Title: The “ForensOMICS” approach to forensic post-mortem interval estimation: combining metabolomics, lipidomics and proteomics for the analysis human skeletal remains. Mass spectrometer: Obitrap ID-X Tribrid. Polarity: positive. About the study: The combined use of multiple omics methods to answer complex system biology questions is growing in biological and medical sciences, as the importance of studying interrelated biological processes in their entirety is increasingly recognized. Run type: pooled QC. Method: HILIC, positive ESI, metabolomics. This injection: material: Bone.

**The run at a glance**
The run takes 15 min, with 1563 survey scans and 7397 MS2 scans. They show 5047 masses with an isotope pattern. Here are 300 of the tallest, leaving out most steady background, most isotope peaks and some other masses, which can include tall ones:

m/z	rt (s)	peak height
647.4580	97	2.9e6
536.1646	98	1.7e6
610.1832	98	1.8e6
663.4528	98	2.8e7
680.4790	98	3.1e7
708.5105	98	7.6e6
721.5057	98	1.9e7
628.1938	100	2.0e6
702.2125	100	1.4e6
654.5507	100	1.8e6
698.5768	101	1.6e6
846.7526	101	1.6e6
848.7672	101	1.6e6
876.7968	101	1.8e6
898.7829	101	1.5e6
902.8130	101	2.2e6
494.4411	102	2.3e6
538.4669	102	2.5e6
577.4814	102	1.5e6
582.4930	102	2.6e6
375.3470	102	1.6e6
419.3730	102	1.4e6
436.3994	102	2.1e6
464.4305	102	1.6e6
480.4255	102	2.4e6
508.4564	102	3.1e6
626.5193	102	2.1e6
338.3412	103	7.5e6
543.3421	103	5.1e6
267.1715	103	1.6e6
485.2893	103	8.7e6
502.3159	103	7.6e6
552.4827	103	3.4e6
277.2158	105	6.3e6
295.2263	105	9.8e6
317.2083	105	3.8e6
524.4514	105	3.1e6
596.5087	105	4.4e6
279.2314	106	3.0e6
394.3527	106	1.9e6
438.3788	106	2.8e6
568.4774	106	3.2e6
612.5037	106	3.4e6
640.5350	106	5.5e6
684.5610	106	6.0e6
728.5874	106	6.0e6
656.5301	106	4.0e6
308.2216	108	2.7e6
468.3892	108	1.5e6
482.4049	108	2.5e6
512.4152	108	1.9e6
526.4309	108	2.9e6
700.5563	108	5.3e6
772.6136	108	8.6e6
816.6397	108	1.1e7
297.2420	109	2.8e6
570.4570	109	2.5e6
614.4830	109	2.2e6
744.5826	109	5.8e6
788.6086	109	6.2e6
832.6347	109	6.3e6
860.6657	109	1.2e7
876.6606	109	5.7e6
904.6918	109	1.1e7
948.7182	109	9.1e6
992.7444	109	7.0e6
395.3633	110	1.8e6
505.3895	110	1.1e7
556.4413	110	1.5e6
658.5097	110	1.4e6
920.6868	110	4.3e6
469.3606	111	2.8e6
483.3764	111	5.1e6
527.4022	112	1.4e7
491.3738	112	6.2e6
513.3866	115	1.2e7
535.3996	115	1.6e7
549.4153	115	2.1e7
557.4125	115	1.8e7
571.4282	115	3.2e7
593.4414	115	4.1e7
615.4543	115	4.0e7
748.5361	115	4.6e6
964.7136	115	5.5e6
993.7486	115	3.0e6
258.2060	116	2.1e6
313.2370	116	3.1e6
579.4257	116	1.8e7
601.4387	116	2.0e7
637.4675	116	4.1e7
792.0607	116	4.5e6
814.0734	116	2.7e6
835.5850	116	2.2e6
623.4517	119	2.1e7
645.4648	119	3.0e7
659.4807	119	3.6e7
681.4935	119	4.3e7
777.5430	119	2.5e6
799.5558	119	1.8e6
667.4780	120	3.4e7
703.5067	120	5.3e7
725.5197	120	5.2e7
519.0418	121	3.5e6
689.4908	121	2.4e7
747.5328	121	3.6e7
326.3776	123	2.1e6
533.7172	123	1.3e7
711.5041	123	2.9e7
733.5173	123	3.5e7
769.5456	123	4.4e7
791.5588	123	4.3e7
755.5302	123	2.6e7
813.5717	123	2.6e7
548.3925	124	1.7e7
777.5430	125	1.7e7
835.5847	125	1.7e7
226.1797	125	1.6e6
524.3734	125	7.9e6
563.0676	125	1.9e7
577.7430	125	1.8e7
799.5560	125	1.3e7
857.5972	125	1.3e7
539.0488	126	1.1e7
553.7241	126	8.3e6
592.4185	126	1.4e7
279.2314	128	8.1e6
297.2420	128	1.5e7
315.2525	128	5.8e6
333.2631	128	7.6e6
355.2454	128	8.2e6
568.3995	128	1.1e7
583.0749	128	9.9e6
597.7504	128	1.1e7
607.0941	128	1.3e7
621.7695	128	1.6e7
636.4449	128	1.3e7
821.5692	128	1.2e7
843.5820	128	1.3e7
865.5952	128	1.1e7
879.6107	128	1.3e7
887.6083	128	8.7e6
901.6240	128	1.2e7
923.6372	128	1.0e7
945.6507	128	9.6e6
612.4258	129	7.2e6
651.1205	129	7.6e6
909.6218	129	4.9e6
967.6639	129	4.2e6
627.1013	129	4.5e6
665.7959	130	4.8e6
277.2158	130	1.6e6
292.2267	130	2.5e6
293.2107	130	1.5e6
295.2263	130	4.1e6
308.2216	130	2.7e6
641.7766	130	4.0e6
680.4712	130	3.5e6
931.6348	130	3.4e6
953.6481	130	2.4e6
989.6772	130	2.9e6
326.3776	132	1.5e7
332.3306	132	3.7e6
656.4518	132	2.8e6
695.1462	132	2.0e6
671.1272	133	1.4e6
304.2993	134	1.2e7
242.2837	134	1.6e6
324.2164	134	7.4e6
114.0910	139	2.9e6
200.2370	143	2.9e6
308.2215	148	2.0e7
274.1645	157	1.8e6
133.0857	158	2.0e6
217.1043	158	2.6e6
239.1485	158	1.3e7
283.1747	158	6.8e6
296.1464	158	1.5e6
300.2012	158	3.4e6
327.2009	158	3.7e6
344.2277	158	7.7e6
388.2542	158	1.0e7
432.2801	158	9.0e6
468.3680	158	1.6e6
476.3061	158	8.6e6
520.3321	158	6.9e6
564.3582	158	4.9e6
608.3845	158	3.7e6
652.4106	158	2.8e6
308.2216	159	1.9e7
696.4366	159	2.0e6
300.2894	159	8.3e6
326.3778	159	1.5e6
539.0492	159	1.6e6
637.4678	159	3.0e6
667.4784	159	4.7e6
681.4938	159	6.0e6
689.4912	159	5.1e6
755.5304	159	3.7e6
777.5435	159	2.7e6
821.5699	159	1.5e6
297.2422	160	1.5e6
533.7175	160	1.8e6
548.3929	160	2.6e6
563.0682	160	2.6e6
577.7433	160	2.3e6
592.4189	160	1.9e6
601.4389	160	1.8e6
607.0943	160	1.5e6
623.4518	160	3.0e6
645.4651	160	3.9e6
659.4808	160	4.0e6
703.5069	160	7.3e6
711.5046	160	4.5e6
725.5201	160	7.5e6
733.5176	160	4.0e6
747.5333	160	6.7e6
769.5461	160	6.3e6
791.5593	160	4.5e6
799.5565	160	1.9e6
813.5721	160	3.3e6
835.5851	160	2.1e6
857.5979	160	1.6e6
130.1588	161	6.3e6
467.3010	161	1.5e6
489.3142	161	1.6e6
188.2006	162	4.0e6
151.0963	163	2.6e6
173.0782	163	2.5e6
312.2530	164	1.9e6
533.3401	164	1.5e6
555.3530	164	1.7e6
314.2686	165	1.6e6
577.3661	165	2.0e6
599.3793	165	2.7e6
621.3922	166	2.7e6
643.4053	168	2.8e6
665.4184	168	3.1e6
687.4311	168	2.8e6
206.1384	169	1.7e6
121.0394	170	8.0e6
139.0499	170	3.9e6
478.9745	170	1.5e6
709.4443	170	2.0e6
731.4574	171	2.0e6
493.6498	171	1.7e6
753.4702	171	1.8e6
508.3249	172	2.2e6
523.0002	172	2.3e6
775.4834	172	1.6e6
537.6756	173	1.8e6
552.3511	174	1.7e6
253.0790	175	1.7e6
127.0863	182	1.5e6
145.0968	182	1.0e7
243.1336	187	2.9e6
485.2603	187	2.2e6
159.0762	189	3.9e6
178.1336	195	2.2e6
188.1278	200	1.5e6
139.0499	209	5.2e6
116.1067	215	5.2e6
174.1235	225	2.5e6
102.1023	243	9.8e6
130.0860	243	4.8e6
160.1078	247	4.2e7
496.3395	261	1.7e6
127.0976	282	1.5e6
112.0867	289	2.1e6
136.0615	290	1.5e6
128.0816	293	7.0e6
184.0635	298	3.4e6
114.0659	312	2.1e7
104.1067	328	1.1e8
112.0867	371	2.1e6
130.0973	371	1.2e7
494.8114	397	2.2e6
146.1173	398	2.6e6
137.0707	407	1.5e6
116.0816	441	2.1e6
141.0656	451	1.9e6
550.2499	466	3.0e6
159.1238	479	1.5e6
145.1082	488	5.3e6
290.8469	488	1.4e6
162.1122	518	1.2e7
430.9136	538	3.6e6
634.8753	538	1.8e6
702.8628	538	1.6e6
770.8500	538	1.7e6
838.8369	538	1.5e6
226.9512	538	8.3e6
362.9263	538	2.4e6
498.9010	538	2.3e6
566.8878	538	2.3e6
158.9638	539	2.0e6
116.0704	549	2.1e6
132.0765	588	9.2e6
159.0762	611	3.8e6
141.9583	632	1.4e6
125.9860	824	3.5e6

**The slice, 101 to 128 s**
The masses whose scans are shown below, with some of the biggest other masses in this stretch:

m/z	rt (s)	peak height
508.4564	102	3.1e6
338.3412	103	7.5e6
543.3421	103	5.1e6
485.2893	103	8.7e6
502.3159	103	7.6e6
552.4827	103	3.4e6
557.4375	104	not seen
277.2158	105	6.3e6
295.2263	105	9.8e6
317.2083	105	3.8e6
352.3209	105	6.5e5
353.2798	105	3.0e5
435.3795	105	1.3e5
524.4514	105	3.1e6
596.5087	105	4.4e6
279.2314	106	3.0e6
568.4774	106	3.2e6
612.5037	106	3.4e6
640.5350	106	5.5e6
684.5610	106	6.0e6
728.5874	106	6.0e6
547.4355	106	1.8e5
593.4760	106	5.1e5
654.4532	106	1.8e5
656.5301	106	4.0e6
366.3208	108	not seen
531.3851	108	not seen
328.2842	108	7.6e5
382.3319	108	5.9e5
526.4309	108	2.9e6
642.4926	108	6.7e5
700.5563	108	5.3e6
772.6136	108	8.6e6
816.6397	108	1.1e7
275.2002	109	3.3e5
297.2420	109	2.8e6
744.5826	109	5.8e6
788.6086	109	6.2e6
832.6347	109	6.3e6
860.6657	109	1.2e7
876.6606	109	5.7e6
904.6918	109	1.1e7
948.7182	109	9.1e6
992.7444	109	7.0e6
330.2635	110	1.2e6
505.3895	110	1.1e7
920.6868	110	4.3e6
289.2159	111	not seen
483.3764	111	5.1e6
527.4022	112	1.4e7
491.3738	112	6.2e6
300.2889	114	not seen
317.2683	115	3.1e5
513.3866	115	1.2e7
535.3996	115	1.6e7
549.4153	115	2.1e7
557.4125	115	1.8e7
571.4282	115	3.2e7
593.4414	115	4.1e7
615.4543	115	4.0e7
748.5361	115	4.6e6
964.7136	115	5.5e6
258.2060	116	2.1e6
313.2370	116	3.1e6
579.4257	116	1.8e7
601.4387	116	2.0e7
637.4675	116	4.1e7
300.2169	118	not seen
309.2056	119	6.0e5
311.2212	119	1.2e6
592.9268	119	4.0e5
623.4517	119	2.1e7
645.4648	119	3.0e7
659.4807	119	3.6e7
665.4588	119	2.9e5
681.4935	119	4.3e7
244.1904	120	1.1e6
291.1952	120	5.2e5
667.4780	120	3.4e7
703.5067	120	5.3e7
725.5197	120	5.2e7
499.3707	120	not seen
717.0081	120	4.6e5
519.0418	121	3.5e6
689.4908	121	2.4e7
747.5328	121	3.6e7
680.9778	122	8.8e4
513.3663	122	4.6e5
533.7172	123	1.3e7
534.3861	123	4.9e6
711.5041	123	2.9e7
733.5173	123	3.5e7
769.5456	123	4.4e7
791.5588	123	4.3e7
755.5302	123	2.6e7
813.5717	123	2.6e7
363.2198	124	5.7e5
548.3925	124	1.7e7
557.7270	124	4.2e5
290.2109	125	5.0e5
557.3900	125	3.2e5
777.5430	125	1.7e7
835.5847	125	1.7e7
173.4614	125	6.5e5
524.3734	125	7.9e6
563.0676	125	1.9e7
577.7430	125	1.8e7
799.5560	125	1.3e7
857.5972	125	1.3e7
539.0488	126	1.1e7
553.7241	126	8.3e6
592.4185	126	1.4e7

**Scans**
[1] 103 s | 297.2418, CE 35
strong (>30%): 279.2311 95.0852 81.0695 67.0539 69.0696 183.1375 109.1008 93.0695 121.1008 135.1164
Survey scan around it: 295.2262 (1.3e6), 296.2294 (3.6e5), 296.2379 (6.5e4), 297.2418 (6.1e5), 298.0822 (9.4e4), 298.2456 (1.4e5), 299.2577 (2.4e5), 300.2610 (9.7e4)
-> The ion is C18H33O3+. This scan alone may not settle the call. Confidence 0.98.
Annotated peaks: 67.0539 = C5H7+; 69.0696 = C5H9+; 81.0695 = C6H9+; 93.0695 = C7H9+; 95.0852 = C7H11+; 109.1008 = C8H13+ (loss of C10H20O3); 121.1008 = C9H13+ (loss of C9H20O3); 135.1164 = C10H15+ (loss of C8H18O3); 183.1375 = C11H19O2+ (loss of C7H14O); 279.2311 = C18H31O2+ (loss of H2O)

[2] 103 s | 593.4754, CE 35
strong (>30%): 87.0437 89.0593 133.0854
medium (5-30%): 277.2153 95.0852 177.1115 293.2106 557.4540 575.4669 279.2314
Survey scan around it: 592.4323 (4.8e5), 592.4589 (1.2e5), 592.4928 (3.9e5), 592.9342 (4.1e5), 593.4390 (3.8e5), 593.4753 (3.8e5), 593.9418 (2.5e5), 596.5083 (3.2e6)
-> Best ion formula, uncertain: C36H65O6+. The spectrum may be mixed.
Annotated peaks: 87.0437 = C4H7O2+; 95.0852 = C7H11+; 277.2153 = C18H29O2+; 279.2314 = C18H31O2+; 293.2106 = C18H29O3+; 557.4540 = C36H61O4+ (loss of 2 H2O); 575.4669 = C36H63O5+ (loss of H2O)

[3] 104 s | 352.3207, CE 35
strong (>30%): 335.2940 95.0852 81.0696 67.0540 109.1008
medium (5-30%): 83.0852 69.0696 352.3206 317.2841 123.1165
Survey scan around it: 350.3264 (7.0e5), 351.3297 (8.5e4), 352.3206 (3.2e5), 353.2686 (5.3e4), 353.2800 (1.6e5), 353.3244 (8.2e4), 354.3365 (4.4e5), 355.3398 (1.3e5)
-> C22H42NO2+; most likely C22H38O2 as [M+NH4]+. No structure assigned. Confidence 0.90. Class: Fatty Acyls.
Annotated peaks: 67.0540 = C5H7+; 69.0696 = C5H9+; 81.0696 = C6H9+; 83.0852 = C6H11+; 95.0852 = C7H11+; 109.1008 = C8H13+; 123.1165 = C9H15+; 335.2940 = C22H39O2+ (loss of NH3); 352.3206 = C22H42NO2+ (precursor)

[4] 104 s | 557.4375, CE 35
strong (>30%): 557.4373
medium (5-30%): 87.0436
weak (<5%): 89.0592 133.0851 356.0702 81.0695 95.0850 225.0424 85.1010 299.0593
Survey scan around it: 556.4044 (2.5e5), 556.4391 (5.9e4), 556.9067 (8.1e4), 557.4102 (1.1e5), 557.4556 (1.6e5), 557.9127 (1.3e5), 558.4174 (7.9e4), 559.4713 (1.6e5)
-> Formula: undetermined. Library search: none.

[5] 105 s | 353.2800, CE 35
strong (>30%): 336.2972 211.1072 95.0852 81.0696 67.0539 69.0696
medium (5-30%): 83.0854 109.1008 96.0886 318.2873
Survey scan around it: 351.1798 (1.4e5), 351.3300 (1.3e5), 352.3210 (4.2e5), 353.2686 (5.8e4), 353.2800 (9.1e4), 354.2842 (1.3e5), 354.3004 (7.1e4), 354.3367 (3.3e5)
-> Formula: undetermined. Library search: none.

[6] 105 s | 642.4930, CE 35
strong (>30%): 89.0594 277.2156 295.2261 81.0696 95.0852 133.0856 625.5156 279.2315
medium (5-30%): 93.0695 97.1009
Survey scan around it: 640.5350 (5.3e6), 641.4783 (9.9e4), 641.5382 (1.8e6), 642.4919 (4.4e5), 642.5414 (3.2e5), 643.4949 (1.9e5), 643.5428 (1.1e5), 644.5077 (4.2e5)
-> Best ion formula, uncertain: C36H68NO8+. This scan alone may not settle the call. Confidence 0.88.
Annotated peaks: 81.0696 = C6H9+; 93.0695 = C7H9+; 95.0852 = C7H11+; 97.1009 = C7H13+; 277.2156 = C18H29O2+; 279.2315 = C18H31O2+; 295.2261 = C18H31O3+

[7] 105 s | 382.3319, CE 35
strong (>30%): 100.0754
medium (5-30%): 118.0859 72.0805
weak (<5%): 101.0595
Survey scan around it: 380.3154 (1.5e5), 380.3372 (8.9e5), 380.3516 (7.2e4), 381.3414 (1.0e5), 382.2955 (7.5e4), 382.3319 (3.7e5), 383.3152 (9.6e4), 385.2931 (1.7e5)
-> Tentatively the lipid FA 18:1 amide of valine (C23H43NO3, [M+H]+). Confidence 0.56.
Annotated peaks: 72.0805 = C4H10N+; 100.0754 = C5H10NO+; 101.0595 = C5H9O2+; 118.0859 = C5H12NO2+

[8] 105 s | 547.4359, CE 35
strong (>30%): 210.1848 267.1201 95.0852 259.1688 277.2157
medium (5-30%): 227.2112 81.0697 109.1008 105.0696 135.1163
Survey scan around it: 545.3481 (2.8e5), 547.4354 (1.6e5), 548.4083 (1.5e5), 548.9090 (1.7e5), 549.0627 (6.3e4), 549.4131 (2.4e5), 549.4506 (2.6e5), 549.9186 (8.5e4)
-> Formula: undetermined. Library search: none.

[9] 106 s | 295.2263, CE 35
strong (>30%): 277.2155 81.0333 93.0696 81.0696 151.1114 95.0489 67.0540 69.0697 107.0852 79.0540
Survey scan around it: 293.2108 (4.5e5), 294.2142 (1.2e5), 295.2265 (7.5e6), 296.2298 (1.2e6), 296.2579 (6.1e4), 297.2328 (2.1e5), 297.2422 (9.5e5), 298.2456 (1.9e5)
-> The ion is C18H31O3+. Confidence 1.00.
Annotated peaks: 67.0540 = C5H7+; 69.0697 = C5H9+; 79.0540 = C6H7+; 81.0333 = C5H5O+; 81.0696 = C6H9+; 93.0696 = C7H9+; 95.0489 = C6H7O+; 107.0852 = C8H11+ (loss of C10H20O3); 151.1114 = C10H15O+ (loss of C8H16O2); 277.2155 = C18H29O2+ (loss of H2O)

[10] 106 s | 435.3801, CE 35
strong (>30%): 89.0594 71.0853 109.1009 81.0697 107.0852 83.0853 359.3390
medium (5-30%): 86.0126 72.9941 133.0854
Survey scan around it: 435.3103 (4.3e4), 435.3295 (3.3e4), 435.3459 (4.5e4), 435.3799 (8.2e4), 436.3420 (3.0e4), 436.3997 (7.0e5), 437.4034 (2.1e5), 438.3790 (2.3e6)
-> Formula: undetermined. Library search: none. The spectrum may be mixed.

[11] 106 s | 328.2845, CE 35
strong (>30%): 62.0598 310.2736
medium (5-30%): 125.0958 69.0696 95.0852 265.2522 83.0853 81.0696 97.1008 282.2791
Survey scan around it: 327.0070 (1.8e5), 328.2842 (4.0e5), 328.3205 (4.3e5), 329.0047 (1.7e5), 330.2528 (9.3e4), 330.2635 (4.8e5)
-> C19H38NO3+; most likely C19H37NO3 as [M+H]+. No structure assigned. Confidence 0.85. The spectrum may be mixed.
Annotated peaks: 62.0598 = C2H8NO+; 69.0696 = C5H9+; 81.0696 = C6H9+; 83.0853 = C6H11+; 95.0852 = C7H11+; 97.1008 = C7H13+; 125.0958 = C8H13O+; 265.2522 = C18H33O+ (loss of CH5NO2); 282.2791 = C18H36NO+ (loss of CH2O2); 310.2736 = C19H36NO2+ (loss of H2O)

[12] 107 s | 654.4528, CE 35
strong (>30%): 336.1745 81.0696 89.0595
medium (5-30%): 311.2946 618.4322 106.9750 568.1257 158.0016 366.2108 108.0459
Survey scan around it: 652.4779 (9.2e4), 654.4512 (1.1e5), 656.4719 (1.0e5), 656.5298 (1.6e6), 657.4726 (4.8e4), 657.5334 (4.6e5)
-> Formula: undetermined. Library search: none.

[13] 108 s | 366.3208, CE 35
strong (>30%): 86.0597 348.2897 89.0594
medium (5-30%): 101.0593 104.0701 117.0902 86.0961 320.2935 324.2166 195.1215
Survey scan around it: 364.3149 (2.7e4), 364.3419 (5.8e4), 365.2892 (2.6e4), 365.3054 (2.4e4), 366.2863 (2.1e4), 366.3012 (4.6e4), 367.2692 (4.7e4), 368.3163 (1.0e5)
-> Best ion formula, uncertain: C19H44NO5+. This scan alone may not settle the call. Confidence 0.85.
Annotated peaks: 101.0593 = C5H9O2+; 117.0902 = C6H13O2+; 195.1215 = C8H19O5+ (loss of C11H25N)

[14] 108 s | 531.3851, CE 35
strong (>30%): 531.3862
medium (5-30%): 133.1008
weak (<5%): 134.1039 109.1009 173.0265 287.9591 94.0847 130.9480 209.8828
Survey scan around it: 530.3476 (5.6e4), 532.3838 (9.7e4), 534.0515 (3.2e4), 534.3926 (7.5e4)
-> Formula: undetermined. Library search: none.

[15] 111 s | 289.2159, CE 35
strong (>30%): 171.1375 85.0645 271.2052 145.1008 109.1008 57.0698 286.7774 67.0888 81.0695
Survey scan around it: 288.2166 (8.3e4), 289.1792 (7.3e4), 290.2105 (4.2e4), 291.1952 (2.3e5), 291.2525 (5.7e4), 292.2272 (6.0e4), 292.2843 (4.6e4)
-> Likely Dehydroepiandrosterone, CC12CCC3C(CC=C4CC(O)CCC43C)C1CCC2=O (C19H28O2, [M+H]+). Confidence 0.71.
Ranked candidates for C19H28O2 [M+H]+: Dehydroepiandrosterone, CC12CCC3C(CC=C4CC(O)CCC43C)C1CCC2=O (0.71); other (0.29)
Annotated peaks: 57.0698 = C4H9+; 81.0695 = C6H9+; 85.0645 = C5H9O+; 109.1008 = C8H13+ (loss of C11H16O2); 145.1008 = C11H13+ (loss of C8H16O2); 171.1375 = C10H19O2+ (loss of C9H10); 271.2052 = C19H27O+ (loss of H2O)

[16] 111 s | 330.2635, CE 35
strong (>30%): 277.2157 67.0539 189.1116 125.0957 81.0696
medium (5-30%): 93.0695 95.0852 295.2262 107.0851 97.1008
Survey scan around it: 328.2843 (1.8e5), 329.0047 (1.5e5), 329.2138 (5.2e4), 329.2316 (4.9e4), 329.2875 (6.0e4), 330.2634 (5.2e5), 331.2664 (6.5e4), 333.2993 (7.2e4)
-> The ion is C18H36NO4+. Confidence 1.00.
Annotated peaks: 67.0539 = C5H7+; 81.0696 = C6H9+; 93.0695 = C7H9+; 95.0852 = C7H11+; 97.1008 = C7H13+; 107.0851 = C8H11+; 125.0957 = C8H13O+; 189.1116 = C9H17O4+ (loss of C9H19N); 277.2157 = C18H29O2+ (loss of 2 H2O + NH3); 295.2262 = C18H31O3+ (loss of H2O + NH3)

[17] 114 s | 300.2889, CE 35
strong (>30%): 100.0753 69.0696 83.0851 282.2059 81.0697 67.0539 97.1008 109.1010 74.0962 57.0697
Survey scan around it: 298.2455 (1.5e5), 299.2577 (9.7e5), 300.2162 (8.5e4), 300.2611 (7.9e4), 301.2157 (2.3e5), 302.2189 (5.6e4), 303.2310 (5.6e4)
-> Best ion formula, uncertain: C18H38NO2+. Confidence 0.87.
Annotated peaks: 57.0697 = C4H9+; 67.0539 = C5H7+; 69.0696 = C5H9+; 74.0962 = C4H12N+; 81.0697 = C6H9+; 83.0851 = C6H11+; 97.1008 = C7H13+; 100.0753 = C5H10NO+; 109.1010 = C8H13+

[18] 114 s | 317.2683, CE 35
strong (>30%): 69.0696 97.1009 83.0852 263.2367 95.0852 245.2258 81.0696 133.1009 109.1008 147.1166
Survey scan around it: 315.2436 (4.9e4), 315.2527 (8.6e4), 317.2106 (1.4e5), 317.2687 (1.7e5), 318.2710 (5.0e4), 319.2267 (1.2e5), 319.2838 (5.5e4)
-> Likely 9,10-Dihydroxystearic acid, CCCCCCCCC(O)C(O)CCCCCCCC(=O)O or a close isomer (C18H36O4, [M+H]+). Confidence 0.82.
Annotated peaks: 69.0696 = C5H9+; 81.0696 = C6H9+; 83.0852 = C6H11+; 95.0852 = C7H11+; 97.1009 = C7H13+; 109.1008 = C8H13+; 133.1009 = C10H13+; 147.1166 = C11H15+; 245.2258 = C18H29+; 263.2367 = C18H31O+ (loss of 3 H2O)

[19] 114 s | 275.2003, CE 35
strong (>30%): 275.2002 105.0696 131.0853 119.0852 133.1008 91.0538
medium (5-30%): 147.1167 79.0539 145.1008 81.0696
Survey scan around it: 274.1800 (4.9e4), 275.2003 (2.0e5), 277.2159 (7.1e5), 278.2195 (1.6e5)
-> The ion is C18H27O2+. Confidence 1.00. Class: Fatty Acyls. May be an in-source fragment.
Annotated peaks: 79.0539 = C6H7+ (loss of C12H20O2); 81.0696 = C6H9+ (loss of C12H18O2); 91.0538 = C7H7+ (loss of C11H20O2); 105.0696 = C8H9+ (loss of C10H18O2); 119.0852 = C9H11+ (loss of C9H16O2); 131.0853 = C10H11+ (loss of C8H16O2); 133.1008 = C10H13+ (loss of C8H14O2); 145.1008 = C11H13+ (loss of C7H14O2); 147.1167 = C11H15+ (loss of C7H12O2); 275.2002 = C18H27O2+ (precursor)

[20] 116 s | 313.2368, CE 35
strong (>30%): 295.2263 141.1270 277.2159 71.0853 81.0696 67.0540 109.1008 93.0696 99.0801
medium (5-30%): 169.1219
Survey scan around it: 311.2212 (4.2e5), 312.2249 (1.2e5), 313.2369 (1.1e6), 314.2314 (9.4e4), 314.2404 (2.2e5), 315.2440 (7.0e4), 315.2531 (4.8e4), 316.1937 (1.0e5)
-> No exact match. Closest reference: FA 18:2;O3 ([M+H-H2O]+ 311.2217), shifted by +2.0157 (+H2). That gives C18H33O4+. Most simply two more hydrogens (a reduced form), position undetermined. The link is tentative.
Annotated peaks: 67.0540 = C5H7+; 71.0853 = C5H11+; 81.0696 = C6H9+; 93.0696 = C7H9+; 99.0801 = C6H11O+; 109.1008 = C8H13+; 277.2159 = C18H29O2+ (loss of 2 H2O); 295.2263 = C18H31O3+ (loss of H2O)

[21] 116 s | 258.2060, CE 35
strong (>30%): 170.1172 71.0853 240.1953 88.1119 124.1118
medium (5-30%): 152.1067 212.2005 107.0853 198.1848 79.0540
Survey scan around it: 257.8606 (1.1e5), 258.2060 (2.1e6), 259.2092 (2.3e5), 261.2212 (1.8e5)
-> Level 3: related to the [M+H]+ ion of 3-hydroxynonanoyl amylamine, CCCCCCC(O)CC(=O)NCCCCC, with +O -H2 (+13.9793 Da). Formula C14H27NO3, [M+H]+. The formula is firmer than the structure.
Annotated peaks: 71.0853 = C5H11+ (loss of C9H17NO3); 88.1119 = C5H14N+ (loss of C9H14O3); 170.1172 = C9H16NO2+ (loss of C5H12O); 198.1848 = C12H24NO+ (loss of C2H4O2); 240.1953 = C14H26NO2+ (loss of H2O)

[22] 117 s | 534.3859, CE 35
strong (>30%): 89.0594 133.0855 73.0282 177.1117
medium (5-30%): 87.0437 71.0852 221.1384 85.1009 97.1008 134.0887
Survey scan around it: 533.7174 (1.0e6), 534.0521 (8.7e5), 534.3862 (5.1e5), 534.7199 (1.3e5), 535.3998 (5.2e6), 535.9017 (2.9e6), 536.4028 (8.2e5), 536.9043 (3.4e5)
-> Formula: undetermined. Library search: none. The spectrum may be mixed.

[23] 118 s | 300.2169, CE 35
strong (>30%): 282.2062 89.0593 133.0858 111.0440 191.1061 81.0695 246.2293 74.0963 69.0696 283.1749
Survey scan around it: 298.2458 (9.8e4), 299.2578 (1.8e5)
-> Best ion formula, uncertain: C16H30NO4+. Confidence 0.89.
Annotated peaks: 69.0696 = C5H9+; 74.0963 = C4H12N+; 81.0695 = C6H9+; 111.0440 = C6H7O2+ (loss of C10H23NO2); 282.2062 = C16H28NO3+ (loss of H2O)

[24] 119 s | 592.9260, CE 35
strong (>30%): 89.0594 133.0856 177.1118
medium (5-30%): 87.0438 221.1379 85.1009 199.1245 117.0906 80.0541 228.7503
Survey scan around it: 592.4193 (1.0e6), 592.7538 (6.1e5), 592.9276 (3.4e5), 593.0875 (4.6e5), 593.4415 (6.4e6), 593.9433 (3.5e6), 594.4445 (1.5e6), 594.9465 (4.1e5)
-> Formula: undetermined. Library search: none. The spectrum may be mixed.

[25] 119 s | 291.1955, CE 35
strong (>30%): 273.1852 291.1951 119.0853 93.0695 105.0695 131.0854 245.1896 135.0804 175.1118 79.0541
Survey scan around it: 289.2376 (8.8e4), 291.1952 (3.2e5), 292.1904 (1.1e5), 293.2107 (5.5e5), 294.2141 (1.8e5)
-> The ion is C18H27O3+. Confidence 1.00.
Annotated peaks: 79.0541 = C6H7+; 93.0695 = C7H9+ (loss of C11H18O3); 105.0695 = C8H9+ (loss of C10H18O3); 119.0853 = C9H11+ (loss of C9H16O3); 131.0854 = C10H11+ (loss of C8H16O3); 135.0804 = C9H11O+ (loss of C9H16O2); 175.1118 = C12H15O+ (loss of C6H12O2); 245.1896 = C17H25O+ (loss of CH2O2); 291.1951 = C18H27O3+ (precursor)

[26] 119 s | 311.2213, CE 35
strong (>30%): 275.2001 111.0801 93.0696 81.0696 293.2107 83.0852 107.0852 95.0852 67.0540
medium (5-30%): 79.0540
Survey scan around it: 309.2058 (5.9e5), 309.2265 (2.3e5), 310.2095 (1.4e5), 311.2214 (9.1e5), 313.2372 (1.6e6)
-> The ion is C18H31O4+. Confidence 1.00.
Annotated peaks: 67.0540 = C5H7+; 79.0540 = C6H7+; 81.0696 = C6H9+; 83.0852 = C6H11+; 93.0696 = C7H9+; 95.0852 = C7H11+; 107.0852 = C8H11+; 111.0801 = C7H11O+; 275.2001 = C18H27O2+ (loss of 2 H2O); 293.2107 = C18H29O3+ (loss of H2O)

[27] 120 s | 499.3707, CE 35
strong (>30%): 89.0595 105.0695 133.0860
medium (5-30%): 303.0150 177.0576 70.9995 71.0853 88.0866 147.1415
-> Formula: undetermined. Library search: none.

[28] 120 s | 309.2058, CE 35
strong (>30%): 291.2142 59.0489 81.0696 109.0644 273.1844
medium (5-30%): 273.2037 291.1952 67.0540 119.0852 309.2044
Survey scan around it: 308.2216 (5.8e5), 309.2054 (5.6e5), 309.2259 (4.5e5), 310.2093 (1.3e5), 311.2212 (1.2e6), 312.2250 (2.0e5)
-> The ion is C18H29O4+. Confidence 1.00.
Annotated peaks: 59.0489 = C3H7O+; 67.0540 = C5H7+; 81.0696 = C6H9+; 109.0644 = C7H9O+; 119.0852 = C9H11+ (loss of C9H18O4); 273.1844 = C18H25O2+ (loss of 2 H2O); 291.1952 = C18H27O3+ (loss of H2O); 309.2044 = C18H29O4+ (precursor)

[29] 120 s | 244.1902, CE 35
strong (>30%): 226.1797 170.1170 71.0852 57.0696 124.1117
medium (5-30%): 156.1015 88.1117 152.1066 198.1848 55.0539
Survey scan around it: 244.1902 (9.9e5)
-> C13H26NO3+; most likely C13H25NO3 as [M+H]+. No structure assigned. Confidence 0.98.
Ranked candidates for C13H25NO3 [M+H]+: 9-(butylamino)-9-oxononanoic acid, CCCCNC(=O)CCCCCCCC(=O)O (0.11); CC(C)CNC(=O)CCCCCCCC(=O)O (in silico) (0.11); other (0.78)
Annotated peaks: 55.0539 = C4H7+ (loss of C9H19NO3); 57.0696 = C4H9+ (loss of C9H17NO3); 71.0852 = C5H11+ (loss of C8H15NO3); 88.1117 = C5H14N+ (loss of C8H12O3); 124.1117 = C8H14N+ (loss of C5H12O3); 156.1015 = C8H14NO2+ (loss of C5H12O); 170.1170 = C9H16NO2+ (loss of C4H10O); 198.1848 = C12H24NO+ (loss of CH2O2); 226.1797 = C13H24NO2+ (loss of H2O)

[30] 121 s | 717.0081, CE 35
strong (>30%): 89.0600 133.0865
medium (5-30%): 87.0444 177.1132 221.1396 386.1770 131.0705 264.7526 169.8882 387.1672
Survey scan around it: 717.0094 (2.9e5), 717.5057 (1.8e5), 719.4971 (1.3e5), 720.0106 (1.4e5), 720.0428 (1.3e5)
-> Likely multiply charged ion. This ion alone may not settle the call. Confidence 0.90.

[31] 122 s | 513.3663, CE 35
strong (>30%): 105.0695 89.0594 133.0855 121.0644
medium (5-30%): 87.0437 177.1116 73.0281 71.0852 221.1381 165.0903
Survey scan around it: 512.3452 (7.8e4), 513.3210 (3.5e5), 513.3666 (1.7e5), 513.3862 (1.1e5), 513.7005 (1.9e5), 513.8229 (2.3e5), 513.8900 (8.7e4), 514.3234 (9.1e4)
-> Formula candidates: C24H54N2O7P+ 0.20. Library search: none. The spectrum may be mixed.

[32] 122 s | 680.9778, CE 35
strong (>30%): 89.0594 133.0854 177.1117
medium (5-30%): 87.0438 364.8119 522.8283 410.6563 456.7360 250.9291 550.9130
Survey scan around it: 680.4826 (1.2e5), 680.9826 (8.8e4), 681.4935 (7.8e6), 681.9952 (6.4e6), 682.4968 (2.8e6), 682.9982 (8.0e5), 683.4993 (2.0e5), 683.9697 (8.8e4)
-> Formula: undetermined. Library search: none. The spectrum may be mixed.

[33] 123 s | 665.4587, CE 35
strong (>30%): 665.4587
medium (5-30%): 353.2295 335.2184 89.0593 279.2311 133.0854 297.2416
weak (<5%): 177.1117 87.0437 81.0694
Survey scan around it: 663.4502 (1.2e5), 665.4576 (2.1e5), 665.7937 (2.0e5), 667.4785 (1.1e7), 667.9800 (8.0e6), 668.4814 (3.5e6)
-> Formula candidates: C36H66NaO9+ 0.30. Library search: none.

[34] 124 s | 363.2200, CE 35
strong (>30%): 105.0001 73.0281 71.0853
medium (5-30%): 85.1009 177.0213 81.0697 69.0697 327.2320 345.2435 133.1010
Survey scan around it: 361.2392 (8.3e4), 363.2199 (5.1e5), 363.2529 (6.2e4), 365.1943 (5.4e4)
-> Best ion formula, uncertain: C18H35O5S+. This scan alone may not settle the call. Confidence 0.78.
Ranked candidates for C18H34O5S [M+H]+: CCCCCCCCCCCCOC(=O)CCS(=O)CCC(=O)O (in silico) (0.12); other (0.88)
Annotated peaks: 69.0697 = C5H9+; 71.0853 = C5H11+; 73.0281 = C3H5O2+; 81.0697 = C6H9+; 85.1009 = C6H13+; 105.0001 = C3H5O2S+; 133.1010 = C10H13+; 177.0213 = C6H9O4S+ (loss of C12H26O)

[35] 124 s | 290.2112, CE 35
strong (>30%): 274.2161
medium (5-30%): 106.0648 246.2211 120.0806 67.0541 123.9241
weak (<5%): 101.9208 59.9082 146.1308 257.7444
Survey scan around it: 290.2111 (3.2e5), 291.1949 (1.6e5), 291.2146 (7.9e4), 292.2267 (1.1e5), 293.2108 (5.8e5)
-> The ion is C18H28NO2+.

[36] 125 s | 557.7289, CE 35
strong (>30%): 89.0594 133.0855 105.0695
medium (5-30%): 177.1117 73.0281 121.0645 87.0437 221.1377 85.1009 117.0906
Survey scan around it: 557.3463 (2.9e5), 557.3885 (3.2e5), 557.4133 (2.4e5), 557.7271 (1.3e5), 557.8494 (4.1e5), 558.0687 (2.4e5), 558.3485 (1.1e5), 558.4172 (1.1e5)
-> Formula: undetermined. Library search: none. The spectrum may be mixed.

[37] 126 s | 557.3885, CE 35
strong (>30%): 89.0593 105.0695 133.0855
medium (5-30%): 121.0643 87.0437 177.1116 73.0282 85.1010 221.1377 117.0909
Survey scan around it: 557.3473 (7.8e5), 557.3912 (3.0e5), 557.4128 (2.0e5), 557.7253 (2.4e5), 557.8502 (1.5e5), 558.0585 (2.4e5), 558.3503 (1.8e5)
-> Best ion formula, uncertain: C27H57O11+. The call may need more than this one scan. Confidence 0.81. The spectrum may be mixed.
Annotated peaks: 73.0282 = C3H5O2+; 85.1010 = C6H13+; 87.0437 = C4H7O2+; 89.0593 = C4H9O2+; 105.0695 = C8H9+; 117.0909 = C6H13O2+; 121.0643 = C8H9O+; 133.0855 = C6H13O3+; 177.1116 = C8H17O4+; 221.1377 = C10H21O5+

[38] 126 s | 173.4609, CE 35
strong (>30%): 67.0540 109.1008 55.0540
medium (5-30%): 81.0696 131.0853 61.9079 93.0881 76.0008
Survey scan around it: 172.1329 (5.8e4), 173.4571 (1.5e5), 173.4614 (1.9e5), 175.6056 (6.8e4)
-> Formula: undetermined. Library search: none.

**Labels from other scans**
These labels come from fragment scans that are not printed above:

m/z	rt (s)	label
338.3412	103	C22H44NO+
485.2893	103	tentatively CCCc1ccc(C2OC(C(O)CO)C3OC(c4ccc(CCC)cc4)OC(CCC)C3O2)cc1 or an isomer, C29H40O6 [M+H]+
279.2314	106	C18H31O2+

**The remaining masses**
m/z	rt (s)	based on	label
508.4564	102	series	likely an ethoxylated polymer, in a series with steps of C2H4O
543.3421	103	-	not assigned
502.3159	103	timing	probably [M+NH4]+ of the molecule that gives 485.2893 (C29H40O6)
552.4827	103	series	likely an ethoxylated polymer, in a series with steps of C2H4O
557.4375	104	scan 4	not assigned
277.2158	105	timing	probably [M+H-H2O]+ of the molecule that gives 295.2263 (C18H30O3)
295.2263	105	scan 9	C18H31O3+, which with 317.2083 and 277.2158 fits [M+H]+ of C18H30O3
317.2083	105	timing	probably [M+Na]+ of the molecule that gives 295.2263 (C18H30O3)
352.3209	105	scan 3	probably C22H38O2 [M+NH4]+
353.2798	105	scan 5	not assigned
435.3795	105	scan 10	not assigned
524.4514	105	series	likely an ethoxylated polymer, in a series with steps of C2H4O
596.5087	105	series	likely an ethoxylated polymer, in a series with steps of C2H4O
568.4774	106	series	likely an ethoxylated polymer, in a series with steps of C2H4O
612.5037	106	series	likely an ethoxylated polymer, in a series with steps of C2H4O
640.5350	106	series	likely an ethoxylated polymer, in a series with steps of C2H4O
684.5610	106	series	likely an ethoxylated polymer, in a series with steps of C2H4O
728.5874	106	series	likely an ethoxylated polymer, in a series with steps of C2H4O
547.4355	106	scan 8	not assigned
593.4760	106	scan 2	tentatively C36H65O6+ (the spectrum may be mixed)
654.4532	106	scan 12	not assigned
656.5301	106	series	likely an ethoxylated polymer, in a series with steps of C2H4O
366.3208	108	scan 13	tentatively C19H44NO5+ (not in the survey scan, so doubtful)
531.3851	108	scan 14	not assigned
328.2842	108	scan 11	probably C19H37NO3 [M+H]+ (the spectrum may be mixed)
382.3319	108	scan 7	tentatively FA 18:1 amide of valine, C23H43NO3 [M+H]+
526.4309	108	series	likely an ethoxylated polymer, in a series with steps of C2H4O
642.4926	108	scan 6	tentatively C36H68NO8+
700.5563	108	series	likely an ethoxylated polymer, in a series with steps of C2H4O
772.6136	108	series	likely an ethoxylated polymer, in a series with steps of C2H4O
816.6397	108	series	likely an ethoxylated polymer, in a series with steps of C2H4O
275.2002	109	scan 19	C18H27O2+
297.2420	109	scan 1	probably C18H33O3+
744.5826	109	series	likely an ethoxylated polymer, in a series with steps of C2H4O
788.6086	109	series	likely an ethoxylated polymer, in a series with steps of C2H4O
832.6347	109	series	likely an ethoxylated polymer, in a series with steps of C2H4O
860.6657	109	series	likely an ethoxylated polymer, in a series with steps of C2H4O
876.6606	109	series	likely an ethoxylated polymer, in a series with steps of C2H4O
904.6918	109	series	likely an ethoxylated polymer, in a series with steps of C2H4O
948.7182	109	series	likely an ethoxylated polymer, in a series with steps of C2H4O
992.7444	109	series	likely an ethoxylated polymer, in a series with steps of C2H4O
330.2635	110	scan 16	C18H36NO4+
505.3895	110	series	likely an ethoxylated polymer, in a series with steps of C2H4O
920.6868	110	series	likely an ethoxylated polymer, in a series with steps of C2H4O
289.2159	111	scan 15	likely Dehydroepiandrosterone, C19H28O2 [M+H]+ (not in the survey scan, so doubtful)
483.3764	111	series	likely an ethoxylated polymer, in a series with steps of C2H4O
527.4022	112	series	likely an ethoxylated polymer, in a series with steps of C2H4O
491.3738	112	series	likely an ethoxylated polymer, in a series with steps of C2H4O
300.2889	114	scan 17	tentatively C18H38NO2+ (not in the survey scan, so doubtful)
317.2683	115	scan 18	likely 9,10-Dihydroxystearic acid or an isomer, C18H36O4 [M+H]+
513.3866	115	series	likely an ethoxylated polymer, in a series with steps of C2H4O
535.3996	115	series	likely an ethoxylated polymer, in a series with steps of C2H4O
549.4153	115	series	likely an ethoxylated polymer, in a series with steps of C2H4O
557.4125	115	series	likely an ethoxylated polymer, in a series with steps of C2H4O
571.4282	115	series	likely an ethoxylated polymer, in a series with steps of C2H4O
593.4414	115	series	likely an ethoxylated polymer, in a series with steps of C2H4O
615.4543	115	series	likely an ethoxylated polymer, in a series with steps of C2H4O
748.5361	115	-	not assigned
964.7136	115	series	likely an ethoxylated polymer, in a series with steps of C2H4O
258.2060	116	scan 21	probably C14H27NO3 [M+H]+
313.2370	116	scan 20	C18H33O4+
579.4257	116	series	likely an ethoxylated polymer, in a series with steps of C2H4O
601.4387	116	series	likely an ethoxylated polymer, in a series with steps of C2H4O
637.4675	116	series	likely an ethoxylated polymer, in a series with steps of C2H4O
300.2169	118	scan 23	tentatively C16H30NO4+ (not in the survey scan, so doubtful)
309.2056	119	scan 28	C18H29O4+
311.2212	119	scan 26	C18H31O4+
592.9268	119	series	likely an ethoxylated polymer, in a series with steps of C2H4O
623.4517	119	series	likely an ethoxylated polymer, in a series with steps of C2H4O
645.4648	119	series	likely an ethoxylated polymer, in a series with steps of C2H4O
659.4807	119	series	likely an ethoxylated polymer, in a series with steps of C2H4O
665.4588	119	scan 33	not assigned
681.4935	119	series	likely an ethoxylated polymer, in a series with steps of C2H4O
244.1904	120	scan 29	probably C13H25NO3 [M+H]+
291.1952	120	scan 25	C18H27O3+
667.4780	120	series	likely an ethoxylated polymer, in a series with steps of C2H4O
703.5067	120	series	likely an ethoxylated polymer, in a series with steps of C2H4O
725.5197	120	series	likely an ethoxylated polymer, in a series with steps of C2H4O
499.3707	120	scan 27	not assigned
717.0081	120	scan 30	probably a multiply charged ion, in a PEG-type series, so probably a contaminant
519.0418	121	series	likely an ethoxylated polymer, in a series with steps of C2H4O
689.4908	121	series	likely an ethoxylated polymer, in a series with steps of C2H4O
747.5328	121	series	likely an ethoxylated polymer, in a series with steps of C2H4O
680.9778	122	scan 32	not assigned
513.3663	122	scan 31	not assigned
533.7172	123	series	likely an ethoxylated polymer, in a series with steps of C2H4O
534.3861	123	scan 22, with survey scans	probably an isotope peak of 533.7172
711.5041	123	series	likely an ethoxylated polymer, in a series with steps of C2H4O
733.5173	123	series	likely an ethoxylated polymer, in a series with steps of C2H4O
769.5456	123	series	likely an ethoxylated polymer, in a series with steps of C2H4O
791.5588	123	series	likely an ethoxylated polymer, in a series with steps of C2H4O
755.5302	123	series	likely an ethoxylated polymer, in a series with steps of C2H4O
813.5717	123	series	likely an ethoxylated polymer, in a series with steps of C2H4O
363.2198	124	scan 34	tentatively C18H35O5S+
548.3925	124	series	likely an ethoxylated polymer, in a series with steps of C2H4O
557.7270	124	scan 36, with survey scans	probably an isotope peak of 557.3900
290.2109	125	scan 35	probably C18H28NO2+
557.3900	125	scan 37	tentatively C27H57O11+ (the spectrum may be mixed)
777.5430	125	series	likely an ethoxylated polymer, in a series with steps of C2H4O
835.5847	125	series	likely an ethoxylated polymer, in a series with steps of C2H4O
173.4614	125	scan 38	not assigned
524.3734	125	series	likely an ethoxylated polymer, in a series with steps of C2H4O
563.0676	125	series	likely an ethoxylated polymer, in a series with steps of C2H4O
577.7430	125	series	likely an ethoxylated polymer, in a series with steps of C2H4O
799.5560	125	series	likely an ethoxylated polymer, in a series with steps of C2H4O
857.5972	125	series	likely an ethoxylated polymer, in a series with steps of C2H4O
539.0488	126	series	likely an ethoxylated polymer, in a series with steps of C2H4O
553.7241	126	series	likely an ethoxylated polymer, in a series with steps of C2H4O
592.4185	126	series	likely an ethoxylated polymer, in a series with steps of C2H4O

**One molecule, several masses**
- At 103 s, 2 masses probably come from one molecule, tentatively CCCc1ccc(C2OC(C(O)CO)C3OC(c4ccc(CCC)cc4)OC(CCC)C3O2)cc1 or an isomer (C29H40O6): 485.2893 [M+H]+ and 502.3159 [M+NH4]+.
- At 105 s, 3 masses probably come from one molecule, C18H30O3: 295.2263 [M+H]+, 317.2083 [M+Na]+ and 277.2158 [M+H-H2O]+.